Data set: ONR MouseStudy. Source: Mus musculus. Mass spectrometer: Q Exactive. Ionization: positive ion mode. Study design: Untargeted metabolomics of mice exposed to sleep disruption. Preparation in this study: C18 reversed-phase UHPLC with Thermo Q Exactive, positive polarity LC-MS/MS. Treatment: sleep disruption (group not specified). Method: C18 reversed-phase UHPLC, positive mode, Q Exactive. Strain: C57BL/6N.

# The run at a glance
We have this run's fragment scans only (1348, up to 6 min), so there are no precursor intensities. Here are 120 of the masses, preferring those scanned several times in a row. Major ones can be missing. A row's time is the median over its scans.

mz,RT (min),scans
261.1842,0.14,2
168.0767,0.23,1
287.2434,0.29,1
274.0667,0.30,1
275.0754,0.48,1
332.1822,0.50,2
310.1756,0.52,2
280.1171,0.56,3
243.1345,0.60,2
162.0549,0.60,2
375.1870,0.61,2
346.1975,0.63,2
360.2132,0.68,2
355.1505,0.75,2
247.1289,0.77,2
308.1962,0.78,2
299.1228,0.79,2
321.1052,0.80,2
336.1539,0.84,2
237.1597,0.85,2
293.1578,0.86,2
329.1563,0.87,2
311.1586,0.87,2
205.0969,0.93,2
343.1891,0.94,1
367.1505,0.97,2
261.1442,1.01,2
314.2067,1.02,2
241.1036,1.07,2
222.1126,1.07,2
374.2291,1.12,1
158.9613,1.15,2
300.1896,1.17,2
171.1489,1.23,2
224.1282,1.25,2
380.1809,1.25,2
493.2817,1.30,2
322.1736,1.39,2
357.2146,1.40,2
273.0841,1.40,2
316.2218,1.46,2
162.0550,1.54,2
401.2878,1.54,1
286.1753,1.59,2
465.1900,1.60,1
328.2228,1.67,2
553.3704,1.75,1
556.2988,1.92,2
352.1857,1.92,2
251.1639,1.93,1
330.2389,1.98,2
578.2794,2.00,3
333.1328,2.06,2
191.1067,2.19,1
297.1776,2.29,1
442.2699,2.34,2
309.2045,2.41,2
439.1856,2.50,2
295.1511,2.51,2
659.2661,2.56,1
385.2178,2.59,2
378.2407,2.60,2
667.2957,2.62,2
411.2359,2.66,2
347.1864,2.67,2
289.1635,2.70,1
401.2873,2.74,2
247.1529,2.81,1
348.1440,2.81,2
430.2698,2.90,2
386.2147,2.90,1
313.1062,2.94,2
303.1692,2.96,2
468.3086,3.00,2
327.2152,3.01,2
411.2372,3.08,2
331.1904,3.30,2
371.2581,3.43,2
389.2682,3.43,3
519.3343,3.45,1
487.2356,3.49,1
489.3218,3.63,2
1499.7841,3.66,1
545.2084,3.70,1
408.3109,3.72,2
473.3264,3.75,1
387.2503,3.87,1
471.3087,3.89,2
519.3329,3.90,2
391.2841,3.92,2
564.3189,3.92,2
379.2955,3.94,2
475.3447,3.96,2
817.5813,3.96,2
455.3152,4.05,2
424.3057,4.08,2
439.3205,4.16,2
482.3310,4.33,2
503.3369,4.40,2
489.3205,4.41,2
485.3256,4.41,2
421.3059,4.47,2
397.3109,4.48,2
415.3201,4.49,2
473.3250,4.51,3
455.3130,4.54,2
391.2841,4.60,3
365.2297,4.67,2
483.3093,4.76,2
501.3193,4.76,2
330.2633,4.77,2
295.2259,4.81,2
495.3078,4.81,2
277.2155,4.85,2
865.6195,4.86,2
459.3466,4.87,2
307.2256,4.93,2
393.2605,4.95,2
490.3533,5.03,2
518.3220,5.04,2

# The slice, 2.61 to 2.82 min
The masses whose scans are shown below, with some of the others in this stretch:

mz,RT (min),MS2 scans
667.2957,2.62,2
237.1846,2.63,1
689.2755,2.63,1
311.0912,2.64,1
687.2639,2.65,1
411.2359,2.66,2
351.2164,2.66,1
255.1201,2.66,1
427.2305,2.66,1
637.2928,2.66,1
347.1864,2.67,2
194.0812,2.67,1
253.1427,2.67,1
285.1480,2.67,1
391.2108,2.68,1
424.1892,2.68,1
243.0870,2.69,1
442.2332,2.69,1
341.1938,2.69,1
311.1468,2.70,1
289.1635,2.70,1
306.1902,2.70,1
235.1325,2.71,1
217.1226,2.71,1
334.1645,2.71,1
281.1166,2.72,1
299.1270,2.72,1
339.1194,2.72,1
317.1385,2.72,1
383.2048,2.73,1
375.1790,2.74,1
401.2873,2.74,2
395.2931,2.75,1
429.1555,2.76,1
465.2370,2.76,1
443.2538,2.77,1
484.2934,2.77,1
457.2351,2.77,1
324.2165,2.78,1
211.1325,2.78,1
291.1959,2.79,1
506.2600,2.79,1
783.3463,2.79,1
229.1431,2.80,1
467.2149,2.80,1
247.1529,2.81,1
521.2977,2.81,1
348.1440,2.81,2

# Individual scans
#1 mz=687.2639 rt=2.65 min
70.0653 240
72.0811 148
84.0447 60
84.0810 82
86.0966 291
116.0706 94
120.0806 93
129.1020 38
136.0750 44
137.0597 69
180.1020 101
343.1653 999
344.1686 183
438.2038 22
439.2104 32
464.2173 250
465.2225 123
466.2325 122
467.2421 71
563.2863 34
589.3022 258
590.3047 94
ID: Best ion formula, uncertain: C34H40N4NaO10+. Another ion of the same compound would help confirm this. Estimated probability 0.55.
Peak formulas, by exact mass:
70.0653: C4H8N+
72.0811: C4H10N+
84.0447: C4H6NO+
84.0810: C5H10N+
86.0966: C5H12N+
116.0706: C5H10NO2+
120.0806: C8H10N+
136.0750: C8H10NO+
137.0597: C8H9O2+
180.1020: C10H14NO2+

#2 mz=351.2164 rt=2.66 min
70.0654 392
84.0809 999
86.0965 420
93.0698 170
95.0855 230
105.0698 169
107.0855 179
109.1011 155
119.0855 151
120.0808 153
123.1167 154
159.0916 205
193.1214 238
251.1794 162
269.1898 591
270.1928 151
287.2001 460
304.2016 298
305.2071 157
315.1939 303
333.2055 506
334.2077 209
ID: Neutral losses: H2O to 333.2055, CH2O2 + H2O to 287.2001. By mass alone: 159.0916 C10H11N2+, 123.1167 C9H15+, 120.0808 C8H10N+, 119.0855 C9H11+, 109.1011 C8H13+, 107.0855 C8H11+, 105.0698 C8H9+, 95.0855 C7H11+, 93.0698 C7H9+, 86.0965 C5H12N+, 84.0809 C5H10N+, 70.0654 C4H8N+. Commonly read as 159.0916 (tryptophan immonium), 120.0808 (phenylalanine immonium), 86.0965 (leucine or isoleucine immonium), though other structures fit.

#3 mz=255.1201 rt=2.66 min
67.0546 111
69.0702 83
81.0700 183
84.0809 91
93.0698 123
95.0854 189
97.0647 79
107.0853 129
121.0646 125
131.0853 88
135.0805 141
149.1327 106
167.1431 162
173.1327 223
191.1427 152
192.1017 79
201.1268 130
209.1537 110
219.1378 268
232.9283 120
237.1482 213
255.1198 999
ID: By mass alone: 131.0853 C10H11+, 95.0854 C7H11+, 93.0698 C7H9+, 84.0809 C5H10N+, 81.0700 C6H9+, 69.0702 C5H9+, 67.0546 C5H7+. Commonly read as 84.0809 (lysine or pipecolate immonium), though other structures fit.

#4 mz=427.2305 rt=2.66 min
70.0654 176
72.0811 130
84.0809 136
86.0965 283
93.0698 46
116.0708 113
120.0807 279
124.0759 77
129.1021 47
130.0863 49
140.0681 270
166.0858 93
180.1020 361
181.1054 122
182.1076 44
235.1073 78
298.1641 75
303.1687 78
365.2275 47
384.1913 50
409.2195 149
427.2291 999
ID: Neutral losses: H2O to 409.2195. By mass alone: 124.0759 C7H10NO+, 120.0807 C8H10N+, 116.0708 C5H10NO2+, 93.0698 C7H9+, 86.0965 C5H12N+, 84.0809 C5H10N+, 72.0811 C4H10N+, 70.0654 C4H8N+. Commonly read as 120.0807 (phenylalanine immonium), 86.0965 (leucine or isoleucine immonium), 84.0809 (lysine or pipecolate immonium), though other structures fit. Candidate ion formulas, none certain: C21H32N4NaO4+, score 0.09.

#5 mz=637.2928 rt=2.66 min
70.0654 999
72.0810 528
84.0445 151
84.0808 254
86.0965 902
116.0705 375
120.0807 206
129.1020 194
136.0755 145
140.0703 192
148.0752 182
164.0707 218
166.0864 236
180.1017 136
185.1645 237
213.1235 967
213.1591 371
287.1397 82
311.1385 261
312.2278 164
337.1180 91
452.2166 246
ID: By mass alone: 120.0807 C8H10N+, 116.0705 C5H10NO2+, 86.0965 C5H12N+, 84.0808 C5H10N+, 84.0445 C4H6NO+, 72.0810 C4H10N+, 70.0654 C4H8N+. Commonly read as 120.0807 (phenylalanine immonium), 86.0965 (leucine or isoleucine immonium), 84.0808 (lysine or pipecolate immonium), though other structures fit.

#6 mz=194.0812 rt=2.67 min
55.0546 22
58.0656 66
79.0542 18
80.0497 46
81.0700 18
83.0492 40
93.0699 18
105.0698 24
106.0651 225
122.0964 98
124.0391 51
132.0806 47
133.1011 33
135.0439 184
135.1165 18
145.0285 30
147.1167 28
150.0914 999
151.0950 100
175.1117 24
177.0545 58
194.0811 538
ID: Best ion formula, uncertain: C10H12NO3+. Estimated probability 0.54.
Peak formulas, by exact mass:
58.0656: C3H8N+
80.0497: C5H6N+
83.0492: C5H7O+
106.0651: C7H8N+
122.0964: C8H12N+
124.0391: C6H6NO2+
132.0806: C9H10N+
135.0439: C8H7O2+
150.0914: C9H12NO+
177.0545: C10H9O3+
194.0811: C10H12NO3+ precursor

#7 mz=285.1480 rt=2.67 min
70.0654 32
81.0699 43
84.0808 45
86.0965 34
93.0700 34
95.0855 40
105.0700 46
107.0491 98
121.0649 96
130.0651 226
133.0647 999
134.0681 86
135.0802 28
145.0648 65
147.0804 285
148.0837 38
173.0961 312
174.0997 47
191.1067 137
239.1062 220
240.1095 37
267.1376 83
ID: Ion C18H21O3+, likely [M+H]+ of C18H20O3; structure open. Estimated probability 0.84.
Peak formulas, by exact mass:
81.0699: C6H9+
95.0855: C7H11+
105.0700: C8H9+
107.0491: C7H7O+
121.0649: C8H9O+
133.0647: C9H9O+
145.0648: C10H9O+
147.0804: C10H11O+
173.0961: C12H13O+
191.1067: C12H15O2+
239.1062: C16H15O2+
267.1376: C18H19O2+
Candidates, with the chance of each:
CC1c2cc(CCCO)ccc2OC1c1ccc(O)cc1 as [M+H]+ 7%
Enterodiol, OCC(Cc1cccc(O)c1)C(CO)Cc1cccc(O)c1 as [M+H-H2O]+ 5%
not listed 88%

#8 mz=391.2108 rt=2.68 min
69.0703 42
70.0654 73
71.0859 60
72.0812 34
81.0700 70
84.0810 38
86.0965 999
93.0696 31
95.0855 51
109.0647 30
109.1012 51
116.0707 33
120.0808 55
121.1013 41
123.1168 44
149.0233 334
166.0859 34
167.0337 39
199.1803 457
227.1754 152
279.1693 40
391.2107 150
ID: By mass alone: 120.0808 C8H10N+, 109.1012 C8H13+, 95.0855 C7H11+, 86.0965 C5H12N+, 81.0700 C6H9+, 71.0859 C5H11+, 70.0654 C4H8N+. Commonly read as 86.0965 (leucine or isoleucine immonium), though other structures fit.

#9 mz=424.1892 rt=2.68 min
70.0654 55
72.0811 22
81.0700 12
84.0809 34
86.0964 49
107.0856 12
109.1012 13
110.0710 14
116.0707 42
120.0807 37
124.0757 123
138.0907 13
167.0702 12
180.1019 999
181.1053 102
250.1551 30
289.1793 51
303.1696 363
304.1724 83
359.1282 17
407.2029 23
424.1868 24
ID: By mass alone: 70.0654 C4H8N+. Candidate ion formulas, none certain: C20H30N3O5S+, score 0.13.

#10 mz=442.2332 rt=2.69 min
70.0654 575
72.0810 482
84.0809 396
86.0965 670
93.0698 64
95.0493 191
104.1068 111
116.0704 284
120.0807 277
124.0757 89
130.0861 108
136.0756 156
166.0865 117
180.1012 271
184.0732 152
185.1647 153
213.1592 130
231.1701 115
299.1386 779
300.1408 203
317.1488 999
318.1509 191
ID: Best ion formula, uncertain: C24H32N3O5+. A better scan would help confirm this. Estimated probability 0.60.
Peak formulas, by exact mass:
70.0654: C4H8N+
72.0810: C4H10N+
84.0809: C5H10N+
86.0965: C5H12N+
93.0698: C7H9+
95.0493: C6H7O+
104.1068: C5H14NO+
116.0704: C5H10NO2+
120.0807: C8H10N+
124.0757: C7H10NO+
130.0861: C6H12NO2+
136.0756: C8H10NO+
166.0865: C9H12NO2+
180.1012: C10H14NO2+
185.1647: C10H21N2O+
213.1592: C11H21N2O2+
231.1701: C11H23N2O3+
299.1386: C17H19N2O3+
317.1488: C17H21N2O4+
Candidates for C24H31N3O5 [M+H]+, with the chance of each:
Tyr-Phe-Leu, CC(C)CC(NC(=O)C(Cc1ccccc1)NC(=O)C(N)Cc1ccc(O)cc1)C(=O)O 5%
Phe-Tyr-Leu, CC(C)CC(NC(=O)C(Cc1ccc(O)cc1)NC(=O)C(N)Cc1ccccc1)C(=O)O 4%
Phe-Tyr-Ile, CCC(C)C(NC(=O)C(Cc1ccc(O)cc1)NC(=O)C(N)Cc1ccccc1)C(=O)O 3%
not listed 88%

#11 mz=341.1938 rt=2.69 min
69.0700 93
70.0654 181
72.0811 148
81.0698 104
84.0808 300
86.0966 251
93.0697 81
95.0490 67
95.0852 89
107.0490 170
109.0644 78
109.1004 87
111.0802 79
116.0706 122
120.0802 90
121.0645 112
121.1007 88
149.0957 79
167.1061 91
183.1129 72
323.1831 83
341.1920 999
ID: Neutral losses: H2O to 323.1831. By mass alone: 120.0802 C8H10N+, 116.0706 C5H10NO2+, 109.1004 C8H13+, 95.0852 C7H11+, 93.0697 C7H9+, 86.0966 C5H12N+, 84.0808 C5H10N+, 81.0698 C6H9+, 72.0811 C4H10N+, 70.0654 C4H8N+, 69.0700 C5H9+. Commonly read as 120.0802 (phenylalanine immonium), 86.0966 (leucine or isoleucine immonium), 84.0808 (lysine or pipecolate immonium), though other structures fit.

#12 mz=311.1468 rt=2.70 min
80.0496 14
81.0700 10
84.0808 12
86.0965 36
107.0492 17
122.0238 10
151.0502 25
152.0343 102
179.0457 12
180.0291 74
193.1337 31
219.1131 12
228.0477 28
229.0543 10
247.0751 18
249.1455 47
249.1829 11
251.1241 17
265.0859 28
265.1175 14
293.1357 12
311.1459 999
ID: Neutral losses: H2O to 293.1357. By mass alone: 86.0965 C5H12N+, 84.0808 C5H10N+, 81.0700 C6H9+, 80.0496 C5H6N+. Commonly read as 86.0965 (leucine or isoleucine immonium), though other structures fit.

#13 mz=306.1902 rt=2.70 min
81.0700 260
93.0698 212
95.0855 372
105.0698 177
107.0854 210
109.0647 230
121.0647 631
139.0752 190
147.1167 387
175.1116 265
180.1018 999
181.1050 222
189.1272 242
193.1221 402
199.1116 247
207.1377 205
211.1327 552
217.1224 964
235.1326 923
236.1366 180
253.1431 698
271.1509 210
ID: Ion C14H28NO6+, likely [M+NH4]+ of C14H24O6; structure open. Estimated probability 0.99.
Peak formulas, by exact mass:
81.0700: C6H9+
93.0698: C7H9+
95.0855: C7H11+
105.0698: C8H9+
107.0854: C8H11+
109.0647: C7H9O+
121.0647: C8H9O+
139.0752: C8H11O2+
147.1167: C11H15+
175.1116: C12H15O+
189.1272: C13H17O+
193.1221: C12H17O2+
207.1377: C13H19O2+
211.1327: C12H19O3+
217.1224: C14H17O2+
235.1326: C14H19O3+
253.1431: C14H21O4+
Candidates for C14H24O6 [M+NH4]+, with the chance of each:
3,10-dihydroxy-4,9-dimethyldodec-6-enedioic acid, CC(CC=CCC(C)C(O)CC(=O)O)C(O)CC(=O)O 29%
not listed 71%

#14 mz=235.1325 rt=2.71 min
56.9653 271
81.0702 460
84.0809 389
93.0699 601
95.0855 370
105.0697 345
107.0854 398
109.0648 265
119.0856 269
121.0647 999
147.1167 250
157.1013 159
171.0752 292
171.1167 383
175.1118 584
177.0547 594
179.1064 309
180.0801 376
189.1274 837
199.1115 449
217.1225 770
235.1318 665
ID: Neutral losses: H2O to 217.1225, 2 H2O to 199.1115, CH2O2 to 189.1274, C2H4O2 to 175.1118. By mass alone: 171.1167 C13H15+, 157.1013 C12H13+, 147.1167 C11H15+, 119.0856 C9H11+, 107.0854 C8H11+, 105.0697 C8H9+, 95.0855 C7H11+, 93.0699 C7H9+, 84.0809 C5H10N+, 81.0702 C6H9+. Commonly read as 84.0809 (lysine or pipecolate immonium), though other structures fit.

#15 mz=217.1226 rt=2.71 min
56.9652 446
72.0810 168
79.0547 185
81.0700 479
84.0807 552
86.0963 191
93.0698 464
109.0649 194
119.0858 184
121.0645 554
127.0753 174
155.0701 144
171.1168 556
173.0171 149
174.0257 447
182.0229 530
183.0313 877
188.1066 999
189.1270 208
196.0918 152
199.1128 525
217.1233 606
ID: Neutral losses: H2O to 199.1128, CO to 189.1270, CH2O2 to 171.1168. By mass alone: 171.1168 C13H15+, 119.0858 C9H11+, 93.0698 C7H9+, 86.0963 C5H12N+, 84.0807 C5H10N+, 81.0700 C6H9+, 79.0547 C6H7+, 72.0810 C4H10N+. Commonly read as 86.0963 (leucine or isoleucine immonium), 84.0807 (lysine or pipecolate immonium), though other structures fit.

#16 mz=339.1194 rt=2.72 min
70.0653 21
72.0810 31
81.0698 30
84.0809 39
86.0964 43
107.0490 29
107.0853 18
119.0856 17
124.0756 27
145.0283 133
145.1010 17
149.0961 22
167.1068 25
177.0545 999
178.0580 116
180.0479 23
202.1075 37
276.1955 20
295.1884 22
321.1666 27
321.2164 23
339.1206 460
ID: Ion C18H20NaO5+, likely [M+Na]+ of C18H20O5; structure open. Another ion of the same compound would help confirm this. Estimated probability 0.71.
Peak formulas, by exact mass:
145.0283: C9H5O2+
177.0545: C10H9O3+
339.1206: C18H20NaO5+ precursor

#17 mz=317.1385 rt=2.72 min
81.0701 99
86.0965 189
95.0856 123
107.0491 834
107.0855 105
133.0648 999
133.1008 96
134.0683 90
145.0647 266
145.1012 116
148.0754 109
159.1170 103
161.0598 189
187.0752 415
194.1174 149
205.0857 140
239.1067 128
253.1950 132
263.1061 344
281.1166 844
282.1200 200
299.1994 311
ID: Elutes with scan 16, and the two masses fit one molecule, C18H20O5, as [M+Na]+ there and [M+H]+ here. Without that clue: Neutral losses: 2 H2O to 281.1166, 3 H2O to 263.1061. By mass alone: 159.1170 C12H15+, 145.1012 C11H13+, 107.0855 C8H11+, 95.0856 C7H11+, 86.0965 C5H12N+, 81.0701 C6H9+. Commonly read as 86.0965 (leucine or isoleucine immonium), though other structures fit.

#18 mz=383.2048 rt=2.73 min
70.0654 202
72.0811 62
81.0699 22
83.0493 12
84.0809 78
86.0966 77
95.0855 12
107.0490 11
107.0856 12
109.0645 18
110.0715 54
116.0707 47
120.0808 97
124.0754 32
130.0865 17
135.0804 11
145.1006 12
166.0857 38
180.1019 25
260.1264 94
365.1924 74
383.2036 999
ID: By mass alone: 145.1006 C11H13+, 130.0865 C6H12NO2+, 120.0808 C8H10N+, 116.0707 C5H10NO2+, 107.0856 C8H11+, 95.0855 C7H11+, 86.0966 C5H12N+, 84.0809 C5H10N+, 81.0699 C6H9+, 72.0811 C4H10N+, 70.0654 C4H8N+. Commonly read as 120.0808 (phenylalanine immonium), 86.0966 (leucine or isoleucine immonium), 84.0809 (lysine or pipecolate immonium), though other structures fit. Candidate ion formulas, none certain: C14H32N4O6P+, score 0.41.

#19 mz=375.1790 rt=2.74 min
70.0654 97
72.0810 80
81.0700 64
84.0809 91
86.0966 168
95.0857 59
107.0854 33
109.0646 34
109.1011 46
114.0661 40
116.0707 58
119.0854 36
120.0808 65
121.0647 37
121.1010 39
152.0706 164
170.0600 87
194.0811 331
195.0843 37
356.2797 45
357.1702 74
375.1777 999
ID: Neutral losses: H2O to 357.1702. By mass alone: 120.0808 C8H10N+, 119.0854 C9H11+, 116.0707 C5H10NO2+, 109.1011 C8H13+, 107.0854 C8H11+, 95.0857 C7H11+, 86.0966 C5H12N+, 84.0809 C5H10N+, 81.0700 C6H9+, 72.0810 C4H10N+, 70.0654 C4H8N+. Commonly read as 120.0808 (phenylalanine immonium), 86.0966 (leucine or isoleucine immonium), 84.0809 (lysine or pipecolate immonium), though other structures fit.

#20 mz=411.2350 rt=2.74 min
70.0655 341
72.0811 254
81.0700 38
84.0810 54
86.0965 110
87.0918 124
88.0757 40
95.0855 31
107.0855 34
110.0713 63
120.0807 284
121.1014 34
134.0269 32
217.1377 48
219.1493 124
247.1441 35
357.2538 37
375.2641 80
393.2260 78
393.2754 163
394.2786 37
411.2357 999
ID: Neutral losses: H2O to 393.2260. By mass alone: 120.0807 C8H10N+, 107.0855 C8H11+, 95.0855 C7H11+, 88.0757 C4H10NO+, 87.0918 C4H11N2+, 86.0965 C5H12N+, 84.0810 C5H10N+, 81.0700 C6H9+, 72.0811 C4H10N+, 70.0655 C4H8N+. Commonly read as 120.0807 (phenylalanine immonium), 86.0965 (leucine or isoleucine immonium), 84.0810 (lysine or pipecolate immonium), though other structures fit. Candidate ion formulas, none certain: C18H31N6O5+, score 0.12.

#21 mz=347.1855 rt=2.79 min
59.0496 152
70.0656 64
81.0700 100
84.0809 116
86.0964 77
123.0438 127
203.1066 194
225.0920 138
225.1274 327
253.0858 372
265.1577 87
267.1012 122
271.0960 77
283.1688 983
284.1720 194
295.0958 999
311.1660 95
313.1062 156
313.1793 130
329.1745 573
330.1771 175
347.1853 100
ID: Neutral losses: H2O to 329.1745, CH2O2 + H2O to 283.1688. By mass alone: 86.0964 C5H12N+, 84.0809 C5H10N+, 81.0700 C6H9+, 70.0656 C4H8N+, 59.0496 C3H7O+.

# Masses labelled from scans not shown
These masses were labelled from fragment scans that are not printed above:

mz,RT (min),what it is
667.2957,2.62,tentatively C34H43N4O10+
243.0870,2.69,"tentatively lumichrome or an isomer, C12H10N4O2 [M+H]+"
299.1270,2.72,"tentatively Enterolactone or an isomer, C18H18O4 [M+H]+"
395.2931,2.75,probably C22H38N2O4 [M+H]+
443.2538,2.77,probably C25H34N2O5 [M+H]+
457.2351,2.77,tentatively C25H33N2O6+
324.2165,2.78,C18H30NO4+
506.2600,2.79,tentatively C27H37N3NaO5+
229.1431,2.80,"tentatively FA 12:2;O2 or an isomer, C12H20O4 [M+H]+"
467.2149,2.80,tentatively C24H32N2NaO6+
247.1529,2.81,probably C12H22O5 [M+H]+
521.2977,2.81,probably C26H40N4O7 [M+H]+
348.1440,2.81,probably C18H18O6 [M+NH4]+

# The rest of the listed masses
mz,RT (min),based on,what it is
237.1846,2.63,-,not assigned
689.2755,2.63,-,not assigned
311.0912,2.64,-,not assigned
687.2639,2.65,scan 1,tentatively C34H40N4NaO10+
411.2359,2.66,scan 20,not assigned
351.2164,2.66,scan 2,not assigned
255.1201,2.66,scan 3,not assigned
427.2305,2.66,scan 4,not assigned
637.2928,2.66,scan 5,not assigned
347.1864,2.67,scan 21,not assigned
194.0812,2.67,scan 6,tentatively C10H12NO3+
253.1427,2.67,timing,probably [M+H-2H2O]+ of the molecule that gives 306.1902 (C14H24O6)
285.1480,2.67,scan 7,probably C18H20O3 [M+H]+
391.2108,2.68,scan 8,not assigned
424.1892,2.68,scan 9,not assigned
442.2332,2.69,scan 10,tentatively C24H32N3O5+
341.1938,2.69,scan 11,not assigned
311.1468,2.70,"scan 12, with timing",probably [M+Na]+ of the molecule that gives 306.1902 (C14H24O6)
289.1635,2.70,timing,probably [M+H]+ of the molecule that gives 306.1902 (C14H24O6)
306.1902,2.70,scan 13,probably C14H24O6 [M+NH4]+
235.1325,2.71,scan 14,not assigned
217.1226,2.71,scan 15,not assigned
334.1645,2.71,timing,probably [M+NH4]+ of the molecule that gives 339.1194 (C18H20O5)
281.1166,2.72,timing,probably [M+H-H2O]+ of the molecule that gives 299.1270 (tentatively Enterolactone or an isomer)
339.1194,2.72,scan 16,probably C18H20O5 [M+Na]+
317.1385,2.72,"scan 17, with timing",probably [M+H]+ of the molecule that gives 339.1194 (C18H20O5)
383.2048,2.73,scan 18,not assigned
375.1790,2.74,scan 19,not assigned
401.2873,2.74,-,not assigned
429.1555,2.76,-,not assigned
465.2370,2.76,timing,probably [M+Na]+ of the molecule that gives 443.2538 (C25H34N2O5)
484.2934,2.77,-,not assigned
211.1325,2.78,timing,probably [M+H-H2O]+ of the molecule that gives 229.1431 (tentatively FA 12:2;O2 or an isomer)
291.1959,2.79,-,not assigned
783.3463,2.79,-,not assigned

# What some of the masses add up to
- At 2.70 min, 4 masses probably come from one molecule, C14H24O6: 306.1902 [M+NH4]+, 289.1635 [M+H]+, 311.1468 [M+Na]+ and 253.1427 [M+H-2H2O]+.
- At 2.72 min, 2 masses probably come from one molecule, tentatively Enterolactone or an isomer (C18H18O4): 299.1270 [M+H]+ and 281.1166 [M+H-H2O]+.
- At 2.72 min, 3 masses probably come from one molecule, C18H20O5: 339.1194 [M+Na]+, 317.1385 [M+H]+ and 334.1645 [M+NH4]+.
- At 2.77 min, 2 masses probably come from one molecule, C25H34N2O5: 443.2538 [M+H]+ and 465.2370 [M+Na]+.
- At 2.80 min, 2 masses probably come from one molecule, tentatively FA 12:2;O2 or an isomer (C12H20O4): 229.1431 [M+H]+ and 211.1325 [M+H-H2O]+.